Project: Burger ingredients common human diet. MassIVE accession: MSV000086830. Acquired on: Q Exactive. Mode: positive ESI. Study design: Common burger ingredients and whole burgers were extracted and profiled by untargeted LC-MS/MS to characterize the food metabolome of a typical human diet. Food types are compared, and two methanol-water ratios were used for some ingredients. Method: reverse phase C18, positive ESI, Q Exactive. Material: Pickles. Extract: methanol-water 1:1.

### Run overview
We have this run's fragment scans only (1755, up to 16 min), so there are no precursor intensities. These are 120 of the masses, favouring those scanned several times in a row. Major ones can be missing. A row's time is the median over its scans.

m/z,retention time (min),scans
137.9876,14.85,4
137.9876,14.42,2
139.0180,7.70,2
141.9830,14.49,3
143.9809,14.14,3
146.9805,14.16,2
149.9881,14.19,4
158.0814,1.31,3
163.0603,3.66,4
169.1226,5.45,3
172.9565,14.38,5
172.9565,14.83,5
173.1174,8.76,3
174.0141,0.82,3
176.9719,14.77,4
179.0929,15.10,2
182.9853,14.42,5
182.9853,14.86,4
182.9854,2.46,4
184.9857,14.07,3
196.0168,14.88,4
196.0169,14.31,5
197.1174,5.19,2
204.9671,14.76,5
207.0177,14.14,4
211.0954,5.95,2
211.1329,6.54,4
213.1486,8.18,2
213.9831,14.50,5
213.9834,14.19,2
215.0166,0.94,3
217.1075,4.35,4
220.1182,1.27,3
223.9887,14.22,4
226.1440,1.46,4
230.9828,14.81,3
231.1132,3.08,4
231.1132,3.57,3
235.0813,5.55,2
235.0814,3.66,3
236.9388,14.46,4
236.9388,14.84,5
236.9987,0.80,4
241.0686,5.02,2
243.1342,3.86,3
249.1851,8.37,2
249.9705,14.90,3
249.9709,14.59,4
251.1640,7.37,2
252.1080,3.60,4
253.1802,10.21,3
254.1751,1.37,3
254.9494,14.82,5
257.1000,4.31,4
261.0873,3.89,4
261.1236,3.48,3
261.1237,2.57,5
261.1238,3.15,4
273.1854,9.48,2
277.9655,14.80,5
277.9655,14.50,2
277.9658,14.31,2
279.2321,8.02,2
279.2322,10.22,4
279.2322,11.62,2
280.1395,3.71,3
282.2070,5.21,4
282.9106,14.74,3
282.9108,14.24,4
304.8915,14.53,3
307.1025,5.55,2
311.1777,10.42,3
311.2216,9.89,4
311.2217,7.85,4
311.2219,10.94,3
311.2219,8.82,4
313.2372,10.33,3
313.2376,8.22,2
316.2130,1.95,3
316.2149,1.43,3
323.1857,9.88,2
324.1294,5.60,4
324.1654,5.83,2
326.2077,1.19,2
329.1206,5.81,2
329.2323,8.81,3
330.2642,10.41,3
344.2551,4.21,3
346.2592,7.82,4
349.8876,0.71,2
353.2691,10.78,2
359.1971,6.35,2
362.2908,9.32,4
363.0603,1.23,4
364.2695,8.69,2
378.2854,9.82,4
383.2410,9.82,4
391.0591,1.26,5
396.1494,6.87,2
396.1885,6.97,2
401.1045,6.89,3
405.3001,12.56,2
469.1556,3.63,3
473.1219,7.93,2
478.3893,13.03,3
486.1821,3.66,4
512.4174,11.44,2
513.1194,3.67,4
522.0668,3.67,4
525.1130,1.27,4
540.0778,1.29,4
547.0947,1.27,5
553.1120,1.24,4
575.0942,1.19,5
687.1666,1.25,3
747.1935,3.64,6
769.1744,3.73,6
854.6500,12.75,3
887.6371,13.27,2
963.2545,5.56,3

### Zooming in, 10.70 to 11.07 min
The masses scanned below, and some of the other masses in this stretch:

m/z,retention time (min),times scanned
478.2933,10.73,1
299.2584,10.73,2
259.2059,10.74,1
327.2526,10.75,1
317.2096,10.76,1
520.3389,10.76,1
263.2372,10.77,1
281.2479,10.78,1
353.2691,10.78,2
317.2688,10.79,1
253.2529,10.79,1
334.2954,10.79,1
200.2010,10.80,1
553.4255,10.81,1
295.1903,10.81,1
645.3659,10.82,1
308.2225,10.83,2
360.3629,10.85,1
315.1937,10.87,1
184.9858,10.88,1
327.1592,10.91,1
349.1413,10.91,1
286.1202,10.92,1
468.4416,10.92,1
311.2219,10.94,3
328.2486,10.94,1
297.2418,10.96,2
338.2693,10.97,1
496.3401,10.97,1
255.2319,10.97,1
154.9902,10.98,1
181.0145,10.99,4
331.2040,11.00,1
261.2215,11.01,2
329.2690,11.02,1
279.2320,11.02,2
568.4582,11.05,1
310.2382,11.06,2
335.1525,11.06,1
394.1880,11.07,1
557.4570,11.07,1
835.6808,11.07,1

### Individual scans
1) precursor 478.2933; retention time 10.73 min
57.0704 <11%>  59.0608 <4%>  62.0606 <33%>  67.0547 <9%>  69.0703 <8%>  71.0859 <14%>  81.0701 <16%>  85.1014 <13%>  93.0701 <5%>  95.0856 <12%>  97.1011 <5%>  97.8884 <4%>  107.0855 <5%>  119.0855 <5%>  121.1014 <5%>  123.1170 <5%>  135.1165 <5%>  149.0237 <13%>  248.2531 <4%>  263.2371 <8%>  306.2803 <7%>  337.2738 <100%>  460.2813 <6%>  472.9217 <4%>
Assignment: [M+H]+ of LPE 18:2, C23H44NO7P (rule-based lipid annotation).
Fragment ions: m/z 57.0704 C4H9+; m/z 62.0606 C2H8NO+; m/z 67.0547 C5H7+; m/z 69.0703 C5H9+; m/z 71.0859 C5H11+; m/z 81.0701 C6H9+; m/z 85.1014 C6H13+; m/z 93.0701 C7H9+; m/z 95.0856 C7H11+; m/z 97.1011 C7H13+; m/z 107.0855 C8H11+; m/z 119.0855 C9H11+; m/z 121.1014 C9H13+; m/z 123.1170 C9H15+; m/z 135.1165 C10H15+; m/z 149.0237 C8H5O3+; m/z 263.2371 C18H31O+; m/z 306.2803 C20H36NO+; m/z 337.2738 C21H37O3+

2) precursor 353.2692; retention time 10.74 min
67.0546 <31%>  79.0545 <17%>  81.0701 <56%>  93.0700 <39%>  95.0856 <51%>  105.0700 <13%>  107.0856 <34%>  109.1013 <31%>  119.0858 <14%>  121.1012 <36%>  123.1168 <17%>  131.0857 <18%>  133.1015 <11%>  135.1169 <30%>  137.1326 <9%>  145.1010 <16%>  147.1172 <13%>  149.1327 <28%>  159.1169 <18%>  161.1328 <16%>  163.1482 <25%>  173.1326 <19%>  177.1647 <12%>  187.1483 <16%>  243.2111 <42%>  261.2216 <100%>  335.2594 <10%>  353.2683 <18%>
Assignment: Tentatively the lipid MG 18:3 (C21H36O4, [M+H]+). (p = 0.57).
Fragment ions: m/z 67.0546 C5H7+; m/z 79.0545 C6H7+; m/z 81.0701 C6H9+; m/z 93.0700 C7H9+; m/z 95.0856 C7H11+; m/z 105.0700 C8H9+; m/z 107.0856 C8H11+; m/z 109.1013 C8H13+; m/z 119.0858 C9H11+; m/z 121.1012 C9H13+; m/z 123.1168 C9H15+; m/z 131.0857 C10H11+; m/z 133.1015 C10H13+; m/z 135.1169 C10H15+; m/z 137.1326 C10H17+; m/z 145.1010 C11H13+; m/z 147.1172 C11H15+; m/z 149.1327 C11H17+; m/z 159.1169 C12H15+; m/z 161.1328 C12H17+; m/z 163.1482 C12H19+; m/z 173.1326 C13H17+; m/z 177.1647 C13H21+; m/z 187.1483 C14H19+; m/z 243.2111 C18H27+; m/z 261.2216 C18H29O+ loss of C3H8O3; m/z 335.2594 C21H35O3+ loss of H2O; m/z 353.2683 C21H37O4+ precursor

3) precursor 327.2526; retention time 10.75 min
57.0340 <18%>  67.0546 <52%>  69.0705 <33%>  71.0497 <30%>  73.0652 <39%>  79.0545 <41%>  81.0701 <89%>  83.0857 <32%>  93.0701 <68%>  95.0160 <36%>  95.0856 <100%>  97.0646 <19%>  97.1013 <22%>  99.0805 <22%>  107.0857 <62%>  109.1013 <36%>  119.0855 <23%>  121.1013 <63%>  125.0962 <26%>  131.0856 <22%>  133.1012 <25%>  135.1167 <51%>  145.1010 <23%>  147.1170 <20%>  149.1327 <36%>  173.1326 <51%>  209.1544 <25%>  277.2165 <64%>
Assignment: Likely formula C19H34O4 ([M+H]+, ion C19H35O4+). (p = 0.80). Likely class: Fatty Acyls.
Fragment ions: m/z 57.0340 C3H5O+; m/z 67.0546 C5H7+; m/z 69.0705 C5H9+; m/z 71.0497 C4H7O+; m/z 73.0652 C4H9O+; m/z 79.0545 C6H7+; m/z 81.0701 C6H9+; m/z 83.0857 C6H11+; m/z 93.0701 C7H9+; m/z 95.0856 C7H11+; m/z 97.0646 C6H9O+; m/z 97.1013 C7H13+; m/z 99.0805 C6H11O+; m/z 107.0857 C8H11+; m/z 109.1013 C8H13+; m/z 119.0855 C9H11+; m/z 121.1013 C9H13+; m/z 125.0962 C8H13O+; m/z 131.0856 C10H11+; m/z 133.1012 C10H13+; m/z 135.1167 C10H15+; m/z 145.1010 C11H13+; m/z 147.1170 C11H15+; m/z 149.1327 C11H17+; m/z 173.1326 C13H17+; m/z 209.1544 C13H21O2+; m/z 277.2165 C18H29O2+

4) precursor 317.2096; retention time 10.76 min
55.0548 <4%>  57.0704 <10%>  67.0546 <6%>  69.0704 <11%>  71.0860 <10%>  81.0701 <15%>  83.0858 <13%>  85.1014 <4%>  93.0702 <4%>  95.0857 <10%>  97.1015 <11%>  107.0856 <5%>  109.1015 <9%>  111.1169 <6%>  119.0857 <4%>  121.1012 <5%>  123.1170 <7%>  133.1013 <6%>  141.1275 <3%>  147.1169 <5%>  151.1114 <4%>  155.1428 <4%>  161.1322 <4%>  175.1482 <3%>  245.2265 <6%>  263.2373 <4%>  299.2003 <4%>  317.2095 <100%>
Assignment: Tentative composition C18H30NaO3+. Another ion of the same compound would help confirm this. (p = 0.75).
Fragment ions: m/z 55.0548 C4H7+; m/z 57.0704 C4H9+; m/z 67.0546 C5H7+; m/z 69.0704 C5H9+; m/z 71.0860 C5H11+; m/z 81.0701 C6H9+; m/z 83.0858 C6H11+; m/z 85.1014 C6H13+; m/z 93.0702 C7H9+; m/z 95.0857 C7H11+; m/z 97.1015 C7H13+; m/z 107.0856 C8H11+; m/z 109.1015 C8H13+; m/z 111.1169 C8H15+; m/z 119.0857 C9H11+; m/z 121.1012 C9H13+; m/z 123.1170 C9H15+; m/z 133.1013 C10H13+; m/z 141.1275 C9H17O+; m/z 147.1169 C11H15+; m/z 151.1114 C10H15O+; m/z 155.1428 C10H19O+; m/z 161.1322 C12H17+; m/z 175.1482 C13H19+; m/z 317.2095 C18H30NaO3+ precursor

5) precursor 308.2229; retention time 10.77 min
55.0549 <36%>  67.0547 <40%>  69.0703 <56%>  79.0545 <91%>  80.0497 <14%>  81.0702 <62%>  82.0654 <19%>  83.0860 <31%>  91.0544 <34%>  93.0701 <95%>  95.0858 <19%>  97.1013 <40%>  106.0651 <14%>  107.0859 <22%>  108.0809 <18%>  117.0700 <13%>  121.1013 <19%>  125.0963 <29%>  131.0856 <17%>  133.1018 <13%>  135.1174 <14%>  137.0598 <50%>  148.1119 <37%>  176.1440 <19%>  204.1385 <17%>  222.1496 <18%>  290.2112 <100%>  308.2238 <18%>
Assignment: The ion is C18H30NO3+. (p = 1.00).
Fragment ions: m/z 55.0549 C4H7+; m/z 67.0547 C5H7+; m/z 69.0703 C5H9+; m/z 79.0545 C6H7+; m/z 80.0497 C5H6N+; m/z 81.0702 C6H9+; m/z 82.0654 C5H8N+; m/z 83.0860 C6H11+; m/z 91.0544 C7H7+; m/z 93.0701 C7H9+; m/z 95.0858 C7H11+; m/z 97.1013 C7H13+; m/z 106.0651 C7H8N+; m/z 107.0859 C8H11+; m/z 108.0809 C7H10N+; m/z 117.0700 C9H9+; m/z 121.1013 C9H13+; m/z 125.0963 C8H13O+; m/z 131.0856 C10H11+; m/z 133.1018 C10H13+; m/z 135.1174 C10H15+; m/z 137.0598 C8H9O2+; m/z 148.1119 C10H14N+; m/z 176.1440 C12H18N+; m/z 204.1385 C13H18NO+; m/z 222.1496 C13H20NO2+ loss of C5H10O; m/z 290.2112 C18H28NO2+ loss of H2O; m/z 308.2238 C18H30NO3+ precursor

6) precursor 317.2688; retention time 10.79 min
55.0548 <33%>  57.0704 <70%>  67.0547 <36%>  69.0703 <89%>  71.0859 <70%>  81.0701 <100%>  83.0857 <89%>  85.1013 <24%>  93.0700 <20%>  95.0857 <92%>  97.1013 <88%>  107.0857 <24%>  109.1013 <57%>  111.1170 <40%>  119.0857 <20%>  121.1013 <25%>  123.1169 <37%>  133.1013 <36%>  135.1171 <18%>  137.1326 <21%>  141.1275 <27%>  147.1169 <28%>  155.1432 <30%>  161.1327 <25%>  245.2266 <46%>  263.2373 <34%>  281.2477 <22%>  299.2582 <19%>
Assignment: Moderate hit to 9,10-Dihydroxystearic acid, C(CCC)CCCCC(O)C(O)CCCCCCCC(=O)O; C18H36O4 as [M+H]+. The formula is firmer than the structure. In shorthand, FA 18:0;O2. The spectrum does not place double bonds or branches. Class: Lipids and lipid-like molecules > Fatty Acyls.
Fragment ions: m/z 55.0548 C4H7+; m/z 57.0704 C4H9+; m/z 67.0547 C5H7+; m/z 69.0703 C5H9+; m/z 71.0859 C5H11+; m/z 81.0701 C6H9+; m/z 83.0857 C6H11+; m/z 95.0857 C7H11+; m/z 97.1013 C7H13+; m/z 109.1013 C8H13+; m/z 263.2373 C18H31O+ loss of 3 H2O

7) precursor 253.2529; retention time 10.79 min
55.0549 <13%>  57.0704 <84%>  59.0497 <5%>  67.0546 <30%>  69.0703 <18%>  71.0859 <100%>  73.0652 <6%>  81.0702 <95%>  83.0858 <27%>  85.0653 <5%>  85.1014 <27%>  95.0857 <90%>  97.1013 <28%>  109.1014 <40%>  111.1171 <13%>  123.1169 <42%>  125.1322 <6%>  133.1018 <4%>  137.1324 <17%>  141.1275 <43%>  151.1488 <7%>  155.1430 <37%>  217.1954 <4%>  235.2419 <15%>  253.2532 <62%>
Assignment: The ion is C17H33O+. (p = 1.00). Likely class: Fatty Acyls.
Fragment ions: m/z 55.0549 C4H7+; m/z 57.0704 C4H9+; m/z 59.0497 C3H7O+; m/z 67.0546 C5H7+; m/z 69.0703 C5H9+; m/z 71.0859 C5H11+; m/z 73.0652 C4H9O+; m/z 81.0702 C6H9+; m/z 83.0858 C6H11+; m/z 85.0653 C5H9O+; m/z 85.1014 C6H13+; m/z 95.0857 C7H11+; m/z 97.1013 C7H13+; m/z 109.1014 C8H13+; m/z 111.1171 C8H15+; m/z 123.1169 C9H15+; m/z 125.1322 C9H17+; m/z 137.1324 C10H17+; m/z 141.1275 C9H17O+; m/z 151.1488 C11H19+; m/z 155.1430 C10H19O+ loss of C7H14; m/z 235.2419 C17H31+ loss of H2O; m/z 253.2532 C17H33O+ precursor

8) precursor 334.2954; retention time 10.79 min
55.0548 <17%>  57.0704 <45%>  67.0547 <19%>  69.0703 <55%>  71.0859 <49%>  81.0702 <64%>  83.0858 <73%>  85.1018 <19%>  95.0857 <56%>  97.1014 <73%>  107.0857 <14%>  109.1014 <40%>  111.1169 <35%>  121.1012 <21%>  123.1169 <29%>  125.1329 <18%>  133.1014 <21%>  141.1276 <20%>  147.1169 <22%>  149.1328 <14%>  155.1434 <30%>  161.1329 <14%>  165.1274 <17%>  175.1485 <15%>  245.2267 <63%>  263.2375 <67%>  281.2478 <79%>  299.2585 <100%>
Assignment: Comes out with scan 6, and together they fit one molecule, C18H36O4, as [M+H]+ there and [M+NH4]+ here. C18H36O4, [M+NH4]+: 9,10-Dihydroxystearic acid or an isomer (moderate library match). C(CCCCC)CCC(O)C(O)CCCCCCCC(=O)O Shorthand FA 18:0;O2. Chain isomers are possible.
Fragment ions: m/z 55.0548 C4H7+; m/z 57.0704 C4H9+; m/z 67.0547 C5H7+; m/z 69.0703 C5H9+; m/z 71.0859 C5H11+; m/z 81.0702 C6H9+; m/z 83.0858 C6H11+; m/z 95.0857 C7H11+; m/z 97.1014 C7H13+; m/z 109.1014 C8H13+; m/z 245.2267 C18H29+; m/z 263.2375 C18H31O+; m/z 281.2478 C18H33O2+ loss of 2 H2O + NH3; m/z 299.2585 C18H35O3+ loss of H2O + NH3

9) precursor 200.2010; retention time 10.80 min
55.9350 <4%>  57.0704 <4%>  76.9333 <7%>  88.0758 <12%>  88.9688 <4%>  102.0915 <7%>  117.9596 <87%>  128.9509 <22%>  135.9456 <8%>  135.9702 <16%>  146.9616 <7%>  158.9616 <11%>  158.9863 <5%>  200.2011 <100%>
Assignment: The ion is C12H26NO+. Some main peaks are unassigned, so the spectrum may be mixed.

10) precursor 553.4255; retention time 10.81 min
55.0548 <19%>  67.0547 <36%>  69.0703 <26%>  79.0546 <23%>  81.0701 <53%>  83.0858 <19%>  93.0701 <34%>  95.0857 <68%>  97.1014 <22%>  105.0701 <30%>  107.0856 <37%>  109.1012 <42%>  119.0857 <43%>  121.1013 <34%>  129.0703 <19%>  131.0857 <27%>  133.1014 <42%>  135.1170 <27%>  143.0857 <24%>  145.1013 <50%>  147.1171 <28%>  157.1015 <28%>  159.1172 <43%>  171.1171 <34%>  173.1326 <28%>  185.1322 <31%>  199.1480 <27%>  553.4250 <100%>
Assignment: Tentative composition C36H57O4+. (p = 0.52).
Fragment ions: m/z 55.0548 C4H7+; m/z 67.0547 C5H7+; m/z 69.0703 C5H9+; m/z 79.0546 C6H7+; m/z 81.0701 C6H9+; m/z 83.0858 C6H11+; m/z 93.0701 C7H9+; m/z 95.0857 C7H11+; m/z 97.1014 C7H13+; m/z 105.0701 C8H9+; m/z 107.0856 C8H11+; m/z 109.1012 C8H13+; m/z 119.0857 C9H11+; m/z 121.1013 C9H13+; m/z 129.0703 C10H9+; m/z 131.0857 C10H11+; m/z 133.1014 C10H13+; m/z 135.1170 C10H15+; m/z 143.0857 C11H11+; m/z 145.1013 C11H13+; m/z 147.1171 C11H15+; m/z 157.1015 C12H13+; m/z 159.1172 C12H15+; m/z 171.1171 C13H15+; m/z 173.1326 C13H17+; m/z 185.1322 C14H17+; m/z 199.1480 C15H19+; m/z 553.4250 C36H57O4+ precursor

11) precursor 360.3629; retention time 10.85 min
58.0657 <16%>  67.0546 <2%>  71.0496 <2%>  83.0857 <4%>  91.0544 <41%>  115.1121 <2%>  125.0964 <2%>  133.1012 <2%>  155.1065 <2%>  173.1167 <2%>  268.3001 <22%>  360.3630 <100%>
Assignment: [M]+ of C25H46N: Cetalkonium, CCCCCCCCCCCCCCCC[N+](C)(C)Cc1ccccc1, or an isomer much like it. (p = 0.94). Likely class: Benzene and substituted derivatives.
Fragment ions: m/z 58.0657 C3H8N+; m/z 67.0546 C5H7+; m/z 83.0857 C6H11+; m/z 91.0544 C7H7+; m/z 133.1012 C10H13+; m/z 268.3001 C18H38N+ loss of C7H8; m/z 360.3630 C25H46N+ precursor

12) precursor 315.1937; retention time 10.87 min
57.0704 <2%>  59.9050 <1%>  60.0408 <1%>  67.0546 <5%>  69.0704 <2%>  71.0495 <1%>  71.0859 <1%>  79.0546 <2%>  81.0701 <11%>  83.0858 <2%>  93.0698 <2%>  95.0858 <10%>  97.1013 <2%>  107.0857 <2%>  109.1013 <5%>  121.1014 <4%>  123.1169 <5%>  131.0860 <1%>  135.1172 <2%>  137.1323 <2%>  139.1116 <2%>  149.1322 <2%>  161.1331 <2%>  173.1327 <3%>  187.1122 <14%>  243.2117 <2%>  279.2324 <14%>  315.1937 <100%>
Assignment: The ion is C18H28NaO3+. Another ion of the same compound would help confirm this. (p = 0.94).
Fragment ions: m/z 57.0704 C4H9+; m/z 67.0546 C5H7+; m/z 69.0704 C5H9+; m/z 71.0495 C4H7O+; m/z 71.0859 C5H11+; m/z 79.0546 C6H7+; m/z 81.0701 C6H9+; m/z 83.0858 C6H11+; m/z 93.0698 C7H9+; m/z 95.0858 C7H11+; m/z 97.1013 C7H13+; m/z 107.0857 C8H11+; m/z 109.1013 C8H13+; m/z 121.1014 C9H13+; m/z 123.1169 C9H15+; m/z 131.0860 C10H11+; m/z 135.1172 C10H15+; m/z 137.1323 C10H17+; m/z 139.1116 C9H15O+; m/z 149.1322 C11H17+; m/z 161.1331 C12H17+; m/z 173.1327 C13H17+; m/z 187.1122 C13H15O+; m/z 315.1937 C18H28NaO3+ precursor

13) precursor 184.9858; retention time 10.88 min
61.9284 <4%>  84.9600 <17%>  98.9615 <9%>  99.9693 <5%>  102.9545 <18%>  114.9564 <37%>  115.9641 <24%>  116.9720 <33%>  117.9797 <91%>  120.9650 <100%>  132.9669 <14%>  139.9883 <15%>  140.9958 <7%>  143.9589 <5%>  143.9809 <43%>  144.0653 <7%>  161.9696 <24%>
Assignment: Reads as inorganic or metal-containing ion. (p = 0.80)

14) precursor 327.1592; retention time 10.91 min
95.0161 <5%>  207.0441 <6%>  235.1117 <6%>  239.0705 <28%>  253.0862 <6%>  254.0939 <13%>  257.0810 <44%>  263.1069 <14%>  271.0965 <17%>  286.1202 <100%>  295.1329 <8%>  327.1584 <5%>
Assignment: The ion is C20H23O4+. (p = 1.00).
Fragment ions: m/z 235.1117 C17H15O+ loss of C3H8O3; m/z 239.0705 C15H11O3+ loss of C5H12O; m/z 253.0862 C16H13O3+ loss of C4H10O; m/z 254.0939 C16H14O3+•; m/z 257.0810 C15H13O4+ loss of C5H10; m/z 263.1069 C18H15O2+; m/z 271.0965 C16H15O4+ loss of C4H8; m/z 286.1202 C17H18O4+•; m/z 295.1329 C19H19O3+ loss of CH4O; m/z 327.1584 C20H23O4+ precursor

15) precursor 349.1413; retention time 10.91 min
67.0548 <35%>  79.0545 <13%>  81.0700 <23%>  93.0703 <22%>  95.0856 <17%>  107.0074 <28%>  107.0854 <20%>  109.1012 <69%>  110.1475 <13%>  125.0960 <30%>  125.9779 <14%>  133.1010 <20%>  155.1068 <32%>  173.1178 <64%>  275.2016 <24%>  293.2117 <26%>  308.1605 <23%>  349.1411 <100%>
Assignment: Likely formula C20H22O4 ([M+Na]+, ion C20H22NaO4+). Another ion of the same compound would help confirm this. (p = 0.86).
Fragment ions: m/z 67.0548 C5H7+; m/z 79.0545 C6H7+; m/z 81.0700 C6H9+; m/z 93.0703 C7H9+; m/z 95.0856 C7H11+; m/z 107.0854 C8H11+; m/z 109.1012 C8H13+; m/z 125.0960 C8H13O+; m/z 133.1010 C10H13+; m/z 155.1068 C9H15O2+; m/z 173.1178 C9H17O3+; m/z 349.1411 C20H22NaO4+ precursor

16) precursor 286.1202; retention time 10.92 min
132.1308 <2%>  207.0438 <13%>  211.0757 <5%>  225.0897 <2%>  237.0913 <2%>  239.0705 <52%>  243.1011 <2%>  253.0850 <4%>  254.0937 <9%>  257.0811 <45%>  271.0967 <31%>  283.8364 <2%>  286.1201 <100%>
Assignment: Losses from the precursor: CH4O to 254.0937. Ranked ion formulas (unconfirmed): C13H21NO4P+, score 0.52. The first would be C13H20NO4P as [M+H]+. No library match.

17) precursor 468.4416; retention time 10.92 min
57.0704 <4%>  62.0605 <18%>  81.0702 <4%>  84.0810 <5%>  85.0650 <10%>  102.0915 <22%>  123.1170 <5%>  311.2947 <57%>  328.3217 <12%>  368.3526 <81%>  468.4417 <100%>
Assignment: Likely CCCCCCCCCCCCCCCCCC(=O)OCCN1C(C)(C)CC(O)CC1(C)C or a close isomer (C29H57NO3, [M+H]+). (p = 0.72). Likely class: Fatty Acyls.
Fragment ions: m/z 57.0704 C4H9+; m/z 62.0605 C2H8NO+; m/z 81.0702 C6H9+; m/z 84.0810 C5H10N+; m/z 85.0650 C5H9O+; m/z 102.0915 C5H12NO+; m/z 123.1170 C9H15+; m/z 311.2947 C20H39O2+; m/z 328.3217 C20H42NO2+; m/z 368.3526 C23H46NO2+; m/z 468.4417 C29H58NO3+ precursor

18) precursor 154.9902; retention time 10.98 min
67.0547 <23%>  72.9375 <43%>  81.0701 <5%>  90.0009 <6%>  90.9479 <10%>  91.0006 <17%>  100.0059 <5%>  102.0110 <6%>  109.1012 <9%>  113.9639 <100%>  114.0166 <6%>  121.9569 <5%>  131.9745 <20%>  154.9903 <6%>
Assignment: Probably not a sample metabolite as such: iron adduct ion, FeC4H7N2O+. (p = 0.86)

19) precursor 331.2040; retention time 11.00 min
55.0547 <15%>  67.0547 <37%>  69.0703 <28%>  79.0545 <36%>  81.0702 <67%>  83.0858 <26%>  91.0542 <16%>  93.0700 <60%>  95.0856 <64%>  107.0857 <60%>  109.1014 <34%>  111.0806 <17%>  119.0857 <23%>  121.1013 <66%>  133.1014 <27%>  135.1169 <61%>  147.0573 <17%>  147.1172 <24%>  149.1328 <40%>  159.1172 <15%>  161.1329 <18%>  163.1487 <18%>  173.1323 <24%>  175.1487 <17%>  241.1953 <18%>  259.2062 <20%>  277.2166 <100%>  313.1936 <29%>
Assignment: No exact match. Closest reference: FA 18:2;O ([M+H]+ 297.2424), shifted by +33.9610 (+Cl -H). (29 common, 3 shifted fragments) Ion C18H32ClO3+, neutral C18H31ClO3. The link is tentative.
Fragment ions: m/z 55.0547 C4H7+; m/z 67.0547 C5H7+; m/z 69.0703 C5H9+; m/z 79.0545 C6H7+; m/z 81.0702 C6H9+; m/z 83.0858 C6H11+; m/z 91.0542 C7H7+; m/z 93.0700 C7H9+; m/z 95.0856 C7H11+; m/z 107.0857 C8H11+; m/z 109.1014 C8H13+; m/z 111.0806 C7H11O+; m/z 119.0857 C9H11+; m/z 121.1013 C9H13+; m/z 133.1014 C10H13+; m/z 135.1169 C10H15+; m/z 147.1172 C11H15+; m/z 149.1328 C11H17+; m/z 159.1172 C12H15+; m/z 161.1329 C12H17+; m/z 163.1487 C12H19+; m/z 173.1323 C13H17+; m/z 313.1936 C18H30ClO2+ loss of H2O

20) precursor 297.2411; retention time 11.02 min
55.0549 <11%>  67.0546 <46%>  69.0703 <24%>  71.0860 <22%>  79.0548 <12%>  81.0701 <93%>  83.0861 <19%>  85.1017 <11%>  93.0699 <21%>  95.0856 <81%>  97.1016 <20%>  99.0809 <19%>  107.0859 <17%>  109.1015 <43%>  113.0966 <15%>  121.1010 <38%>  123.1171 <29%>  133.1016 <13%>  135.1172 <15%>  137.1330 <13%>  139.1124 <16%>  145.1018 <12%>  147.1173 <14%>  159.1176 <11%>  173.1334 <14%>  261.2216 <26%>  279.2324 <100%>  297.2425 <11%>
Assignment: Tentative composition C16H34NaO3+. May be an in-source fragment. (p = 0.79).
Fragment ions: m/z 55.0549 C4H7+; m/z 67.0546 C5H7+; m/z 69.0703 C5H9+; m/z 71.0860 C5H11+; m/z 79.0548 C6H7+; m/z 81.0701 C6H9+; m/z 83.0861 C6H11+; m/z 85.1017 C6H13+; m/z 93.0699 C7H9+; m/z 95.0856 C7H11+; m/z 97.1016 C7H13+; m/z 99.0809 C6H11O+; m/z 107.0859 C8H11+; m/z 109.1015 C8H13+; m/z 113.0966 C7H13O+; m/z 121.1010 C9H13+; m/z 123.1171 C9H15+; m/z 135.1172 C10H15+; m/z 137.1330 C10H17+; m/z 139.1124 C9H15O+; m/z 297.2425 C16H34NaO3+ precursor

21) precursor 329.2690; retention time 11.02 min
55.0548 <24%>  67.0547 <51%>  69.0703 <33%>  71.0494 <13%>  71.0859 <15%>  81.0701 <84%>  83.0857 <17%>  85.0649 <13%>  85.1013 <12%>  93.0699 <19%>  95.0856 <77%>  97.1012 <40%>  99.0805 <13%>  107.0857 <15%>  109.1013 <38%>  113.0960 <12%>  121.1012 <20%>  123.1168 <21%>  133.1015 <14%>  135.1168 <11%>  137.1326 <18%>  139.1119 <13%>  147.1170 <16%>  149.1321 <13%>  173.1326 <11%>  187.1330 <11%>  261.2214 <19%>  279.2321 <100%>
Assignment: Likely formula C19H36O4 ([M+H]+, ion C19H37O4+). (p = 0.85).
Fragment ions: m/z 55.0548 C4H7+; m/z 67.0547 C5H7+; m/z 69.0703 C5H9+; m/z 71.0494 C4H7O+; m/z 71.0859 C5H11+; m/z 81.0701 C6H9+; m/z 83.0857 C6H11+; m/z 85.0649 C5H9O+; m/z 85.1013 C6H13+; m/z 93.0699 C7H9+; m/z 95.0856 C7H11+; m/z 97.1012 C7H13+; m/z 99.0805 C6H11O+; m/z 107.0857 C8H11+; m/z 109.1013 C8H13+; m/z 113.0960 C7H13O+; m/z 121.1012 C9H13+; m/z 123.1168 C9H15+; m/z 133.1015 C10H13+; m/z 135.1168 C10H15+; m/z 137.1326 C10H17+; m/z 139.1119 C9H15O+; m/z 147.1170 C11H15+; m/z 149.1321 C11H17+; m/z 173.1326 C13H17+; m/z 187.1330 C10H19O3+; m/z 261.2214 C18H29O+; m/z 279.2321 C18H31O2+

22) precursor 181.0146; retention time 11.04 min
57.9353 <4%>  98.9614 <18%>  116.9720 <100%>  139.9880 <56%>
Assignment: Reads as inorganic or metal-containing ion. (p = 0.80)

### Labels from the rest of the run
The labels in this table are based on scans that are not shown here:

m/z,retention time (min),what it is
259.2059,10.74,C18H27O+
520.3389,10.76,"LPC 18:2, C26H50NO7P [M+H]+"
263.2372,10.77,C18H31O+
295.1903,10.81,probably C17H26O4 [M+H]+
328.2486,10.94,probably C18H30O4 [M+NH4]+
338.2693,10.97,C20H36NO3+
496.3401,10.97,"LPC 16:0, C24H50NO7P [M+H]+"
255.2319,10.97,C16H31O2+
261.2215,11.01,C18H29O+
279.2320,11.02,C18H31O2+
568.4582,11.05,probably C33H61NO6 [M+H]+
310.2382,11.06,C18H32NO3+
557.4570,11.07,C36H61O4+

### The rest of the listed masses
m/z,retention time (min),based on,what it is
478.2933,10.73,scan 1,"LPE 18:2, C23H44NO7P [M+H]+"
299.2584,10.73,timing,"probably [M+H-H2O]+ of the molecule that gives 317.2688 (tentatively 9,10-Dihydroxystearic acid or an isomer)"
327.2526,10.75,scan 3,probably C19H34O4 [M+H]+
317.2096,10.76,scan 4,tentatively C18H30NaO3+
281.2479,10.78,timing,"probably [M+H-2H2O]+ of the molecule that gives 317.2688 (tentatively 9,10-Dihydroxystearic acid or an isomer)"
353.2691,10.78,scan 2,"tentatively MG 18:3, C21H36O4 [M+H]+"
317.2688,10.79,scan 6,"tentatively 9,10-Dihydroxystearic acid or an isomer, C18H36O4 [M+H]+"
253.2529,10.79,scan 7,C17H33O+
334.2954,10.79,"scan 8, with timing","probably [M+NH4]+ of the molecule that gives 317.2688 (tentatively 9,10-Dihydroxystearic acid or an isomer)"
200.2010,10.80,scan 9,probably C12H26NO+ (the spectrum may be mixed)
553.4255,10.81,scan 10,tentatively C36H57O4+
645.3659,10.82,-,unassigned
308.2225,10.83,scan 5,C18H30NO3+
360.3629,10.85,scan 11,"Cetalkonium or an isomer, C25H46N [M]+, usually a lab contaminant"
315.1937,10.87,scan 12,probably C18H28NaO3+
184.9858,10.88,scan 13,probably an inorganic or metal-containing ion
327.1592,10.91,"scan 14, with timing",probably [M+H]+ of the molecule that gives 349.1413 (C20H22O4)
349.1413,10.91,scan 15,probably C20H22O4 [M+Na]+
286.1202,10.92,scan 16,unassigned
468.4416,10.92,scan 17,"likely CCCCCCCCCCCCCCCCCC(=O)OCCN1C(C)(C)CC(O)CC1(C)C or an isomer, C29H57NO3 [M+H]+, usually a lab contaminant"
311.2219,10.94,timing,probably [M+H]+ of the molecule that gives 328.2486 (C18H30O4)
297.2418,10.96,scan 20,tentatively C16H34NaO3+
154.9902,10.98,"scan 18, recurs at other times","probably an iron adduct ion (perhaps background, or a peak's tail)"
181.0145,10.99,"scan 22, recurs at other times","probably an inorganic or metal-containing ion (perhaps background, or a peak's tail)"
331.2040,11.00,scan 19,probably C18H31ClO3 [M+H]+
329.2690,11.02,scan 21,probably C19H36O4 [M+H]+
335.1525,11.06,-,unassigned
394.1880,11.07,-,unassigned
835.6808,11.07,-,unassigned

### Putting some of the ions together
- At 10.79 min, 4 masses probably come from one molecule, tentatively 9,10-Dihydroxystearic acid or an isomer (C18H36O4): 317.2688 [M+H]+, 334.2954 [M+NH4]+, 299.2584 [M+H-H2O]+ and 281.2479 [M+H-2H2O]+.
- At 10.91 min, 2 masses probably come from one molecule, C20H22O4: 349.1413 [M+Na]+ and 327.1592 [M+H]+.
- At 10.94 min, 2 masses probably come from one molecule, C18H30O4: 328.2486 [M+NH4]+ and 311.2219 [M+H]+.